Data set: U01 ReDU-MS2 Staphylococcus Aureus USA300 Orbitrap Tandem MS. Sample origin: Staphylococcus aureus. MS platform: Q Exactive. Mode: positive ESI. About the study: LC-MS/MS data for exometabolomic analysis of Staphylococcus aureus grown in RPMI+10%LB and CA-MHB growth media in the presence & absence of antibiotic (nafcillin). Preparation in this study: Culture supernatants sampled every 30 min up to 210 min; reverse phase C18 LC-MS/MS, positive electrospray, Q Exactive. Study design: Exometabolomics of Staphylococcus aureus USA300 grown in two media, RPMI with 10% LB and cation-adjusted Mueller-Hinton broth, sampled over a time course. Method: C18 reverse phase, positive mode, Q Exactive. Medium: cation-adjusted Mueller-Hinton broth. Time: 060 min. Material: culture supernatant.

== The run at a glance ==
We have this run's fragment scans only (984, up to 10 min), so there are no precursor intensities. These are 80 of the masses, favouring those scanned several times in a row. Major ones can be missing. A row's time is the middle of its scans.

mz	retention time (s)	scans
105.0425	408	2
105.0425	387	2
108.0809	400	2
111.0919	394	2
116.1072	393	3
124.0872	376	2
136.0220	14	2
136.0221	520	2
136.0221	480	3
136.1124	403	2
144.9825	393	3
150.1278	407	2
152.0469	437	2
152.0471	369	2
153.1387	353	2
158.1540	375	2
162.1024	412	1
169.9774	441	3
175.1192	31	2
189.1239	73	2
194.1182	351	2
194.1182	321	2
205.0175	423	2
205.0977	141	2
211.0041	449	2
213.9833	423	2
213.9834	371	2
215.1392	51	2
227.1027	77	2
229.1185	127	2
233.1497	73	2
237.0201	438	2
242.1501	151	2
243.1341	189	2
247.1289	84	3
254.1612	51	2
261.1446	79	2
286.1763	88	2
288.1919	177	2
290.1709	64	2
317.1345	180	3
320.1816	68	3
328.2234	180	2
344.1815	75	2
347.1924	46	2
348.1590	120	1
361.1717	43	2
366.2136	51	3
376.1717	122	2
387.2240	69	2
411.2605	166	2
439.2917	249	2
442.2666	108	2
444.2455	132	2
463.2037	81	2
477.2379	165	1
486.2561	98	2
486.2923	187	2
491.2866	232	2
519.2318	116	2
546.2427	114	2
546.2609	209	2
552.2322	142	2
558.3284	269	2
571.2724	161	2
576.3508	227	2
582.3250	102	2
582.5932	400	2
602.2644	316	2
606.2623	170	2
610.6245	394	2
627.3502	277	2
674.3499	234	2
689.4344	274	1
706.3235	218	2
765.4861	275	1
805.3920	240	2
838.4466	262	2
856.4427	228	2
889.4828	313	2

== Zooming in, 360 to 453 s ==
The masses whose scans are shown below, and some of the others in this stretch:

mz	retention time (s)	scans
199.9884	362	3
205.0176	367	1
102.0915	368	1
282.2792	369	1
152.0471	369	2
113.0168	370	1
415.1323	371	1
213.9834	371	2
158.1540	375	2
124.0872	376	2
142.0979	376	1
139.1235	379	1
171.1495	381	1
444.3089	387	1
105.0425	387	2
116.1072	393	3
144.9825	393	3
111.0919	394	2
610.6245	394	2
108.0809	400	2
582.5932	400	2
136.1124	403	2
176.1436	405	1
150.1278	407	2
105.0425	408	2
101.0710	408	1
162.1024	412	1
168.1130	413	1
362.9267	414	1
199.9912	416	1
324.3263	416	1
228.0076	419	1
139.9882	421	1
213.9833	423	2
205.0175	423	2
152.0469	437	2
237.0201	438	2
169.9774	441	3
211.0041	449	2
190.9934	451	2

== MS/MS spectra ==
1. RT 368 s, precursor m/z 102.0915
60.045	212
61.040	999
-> Composition C5H12NO+; not identified further. Much of the strong signal is not assigned to this ion.

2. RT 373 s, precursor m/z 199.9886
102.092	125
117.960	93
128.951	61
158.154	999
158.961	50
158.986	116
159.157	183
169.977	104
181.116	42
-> Reads as inorganic or metal-containing ion. A better scan would help confirm this. (p = 0.72)

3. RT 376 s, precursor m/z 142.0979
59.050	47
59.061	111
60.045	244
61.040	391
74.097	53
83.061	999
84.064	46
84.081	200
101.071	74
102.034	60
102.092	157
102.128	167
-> Best ion formula, uncertain: C6H12N3O+. (p = 0.76).
Peak formulas, by exact mass:
59.050 C3H7O+ loss of C3H5N3
59.061 C2H7N2+ loss of C4H5NO
60.045 C2H6NO+ loss of C4H6N2
74.097 C4H12N+ loss of C2N2O
83.061 C4H7N2+ loss of C2H5NO
84.081 C5H10N+ loss of CH2N2O
101.071 C4H9N2O+ loss of C2H3N
102.092 C5H12NO+ loss of CN2

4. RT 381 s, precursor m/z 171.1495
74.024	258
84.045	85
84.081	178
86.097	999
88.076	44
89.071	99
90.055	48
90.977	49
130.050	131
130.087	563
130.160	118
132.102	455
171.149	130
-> Best ion formula, uncertain: C9H19N2O+. This spectrum alone may not be enough to confirm it. Much of the strong signal is not assigned to this ion.

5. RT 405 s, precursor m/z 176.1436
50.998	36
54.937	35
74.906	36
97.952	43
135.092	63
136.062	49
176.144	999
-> Best ion formula, uncertain: C12H18N+.

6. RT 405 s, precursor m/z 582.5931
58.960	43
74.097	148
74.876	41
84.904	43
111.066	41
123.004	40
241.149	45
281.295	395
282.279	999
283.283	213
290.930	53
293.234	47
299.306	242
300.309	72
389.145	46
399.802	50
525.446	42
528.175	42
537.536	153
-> Best ion formula, uncertain: C36H76N3O2+. A better scan would help confirm this. (p = 0.69).
Chance of each structure for C36H72N2O2 [M+NH4]+:
0.30 N-[2-(hexadecanoylamino)ethyl]octadecanamide, CCCCCCCCCCCCCCCCCC(=O)NCCNC(=O)CCCCCCCCCCCCCCC
0.70 none of these
Peak formulas, by exact mass:
74.097 C4H12N+
281.295 C18H37N2+
282.279 C18H36NO+
299.306 C18H39N2O+
537.536 C34H69N2O2+ loss of C2H7N

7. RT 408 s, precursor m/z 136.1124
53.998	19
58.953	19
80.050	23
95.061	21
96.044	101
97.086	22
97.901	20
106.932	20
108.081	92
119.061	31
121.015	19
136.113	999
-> Composition C9H14N+; not identified further. A better scan would help confirm this.

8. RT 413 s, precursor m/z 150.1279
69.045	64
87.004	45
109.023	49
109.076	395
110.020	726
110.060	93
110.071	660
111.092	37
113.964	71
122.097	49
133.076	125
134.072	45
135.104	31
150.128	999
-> Best ion formula, uncertain: C10H16N+. Much of the strong signal is not assigned to this ion.

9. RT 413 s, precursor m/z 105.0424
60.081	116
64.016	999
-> Best ion formula, uncertain: C4H6N2Na+. (p = 0.81).
Peak formulas, by exact mass:
64.016 C2H3NNa+ loss of C2H3N

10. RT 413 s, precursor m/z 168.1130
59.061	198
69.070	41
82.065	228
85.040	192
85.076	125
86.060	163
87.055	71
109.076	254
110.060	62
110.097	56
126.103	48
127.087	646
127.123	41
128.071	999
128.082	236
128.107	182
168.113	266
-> Best ion formula, uncertain: C8H14N3O+. (p = 0.72).
Peak formulas, by exact mass:
59.061 C2H7N2+
69.070 C5H9+ loss of C3H5N3O
82.065 C5H8N+ loss of C3H6N2O
85.040 C3H5N2O+ loss of C5H9N
85.076 C4H9N2+ loss of C4H5NO
86.060 C4H8NO+ loss of C4H6N2
87.055 C3H7N2O+ loss of C5H7N
109.076 C6H9N2+ loss of C2H5NO
110.060 C6H8NO+ loss of C2H6N2
110.097 C7H12N+ loss of CH2N2O
126.103 C6H12N3+ loss of C2H2O
127.087 C6H11N2O+ loss of C2H3N
128.082 C5H10N3O+ loss of C3H4
128.107 C7H14NO+ loss of CN2
168.113 C8H14N3O+ precursor

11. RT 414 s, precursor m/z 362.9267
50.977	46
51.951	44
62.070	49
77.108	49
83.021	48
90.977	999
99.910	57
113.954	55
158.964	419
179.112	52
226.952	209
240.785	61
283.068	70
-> Reads as salt cluster ion. (p = 0.80)

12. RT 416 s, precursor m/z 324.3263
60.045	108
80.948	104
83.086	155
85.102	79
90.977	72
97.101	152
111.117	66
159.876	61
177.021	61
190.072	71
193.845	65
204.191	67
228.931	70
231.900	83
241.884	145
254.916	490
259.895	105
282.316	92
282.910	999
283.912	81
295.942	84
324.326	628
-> Composition C21H42NO+; not identified further. A better scan would help confirm this. Much of the strong signal is not assigned to this ion.

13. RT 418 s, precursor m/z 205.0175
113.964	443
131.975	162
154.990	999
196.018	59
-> Reads as iron adduct ion (FeC7H9N4+). (p = 0.87)

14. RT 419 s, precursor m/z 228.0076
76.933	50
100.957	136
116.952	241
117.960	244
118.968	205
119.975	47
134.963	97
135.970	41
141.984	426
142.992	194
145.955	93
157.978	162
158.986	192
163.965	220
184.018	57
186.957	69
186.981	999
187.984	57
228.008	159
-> Reads as inorganic or metal-containing ion. (p = 0.80)

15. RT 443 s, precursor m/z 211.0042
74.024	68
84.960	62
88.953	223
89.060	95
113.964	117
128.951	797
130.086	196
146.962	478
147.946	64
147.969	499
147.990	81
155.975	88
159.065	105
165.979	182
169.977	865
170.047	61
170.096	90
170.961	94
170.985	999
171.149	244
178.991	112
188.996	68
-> Reads as inorganic or metal-containing ion. (p = 0.80)

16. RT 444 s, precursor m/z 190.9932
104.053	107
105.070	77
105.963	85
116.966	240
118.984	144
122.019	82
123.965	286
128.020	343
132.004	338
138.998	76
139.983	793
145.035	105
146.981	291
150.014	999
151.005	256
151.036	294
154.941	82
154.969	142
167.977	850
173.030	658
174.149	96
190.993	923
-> Reads as inorganic or metal-containing ion. A better scan would help confirm this. (p = 0.78)

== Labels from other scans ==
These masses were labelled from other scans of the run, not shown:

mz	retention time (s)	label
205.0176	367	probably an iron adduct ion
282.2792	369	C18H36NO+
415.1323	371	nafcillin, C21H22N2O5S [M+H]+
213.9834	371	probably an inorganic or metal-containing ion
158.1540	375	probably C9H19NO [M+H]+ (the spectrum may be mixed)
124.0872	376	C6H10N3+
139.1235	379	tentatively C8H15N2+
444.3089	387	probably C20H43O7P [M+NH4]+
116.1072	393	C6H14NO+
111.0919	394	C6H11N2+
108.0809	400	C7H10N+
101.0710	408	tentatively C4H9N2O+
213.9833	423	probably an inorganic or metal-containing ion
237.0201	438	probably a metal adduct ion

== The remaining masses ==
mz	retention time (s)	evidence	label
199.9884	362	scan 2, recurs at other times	probably an inorganic or metal-containing ion (perhaps background, or a peak's tail)
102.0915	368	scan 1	probably C5H12NO+ (the spectrum may be mixed)
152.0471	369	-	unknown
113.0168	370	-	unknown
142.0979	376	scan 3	tentatively C6H12N3O+
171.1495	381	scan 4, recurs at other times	tentatively C9H19N2O+ (the spectrum may be mixed) (perhaps background, or a peak's tail)
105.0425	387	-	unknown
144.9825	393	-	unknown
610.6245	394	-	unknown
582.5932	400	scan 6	tentatively C36H76N3O2+
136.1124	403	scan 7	probably C9H14N+
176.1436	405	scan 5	tentatively C12H18N+
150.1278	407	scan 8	tentatively C10H16N+ (the spectrum may be mixed)
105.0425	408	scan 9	tentatively C4H6N2Na+
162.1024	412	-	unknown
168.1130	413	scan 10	tentatively C8H14N3O+
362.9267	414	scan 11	probably a salt cluster ion
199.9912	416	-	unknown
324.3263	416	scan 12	probably C21H42NO+ (the spectrum may be mixed)
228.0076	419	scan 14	probably an inorganic or metal-containing ion
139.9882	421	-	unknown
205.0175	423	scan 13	probably an iron adduct ion
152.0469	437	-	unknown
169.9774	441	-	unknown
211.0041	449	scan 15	probably an inorganic or metal-containing ion
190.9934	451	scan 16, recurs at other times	probably an inorganic or metal-containing ion (perhaps background, or a peak's tail)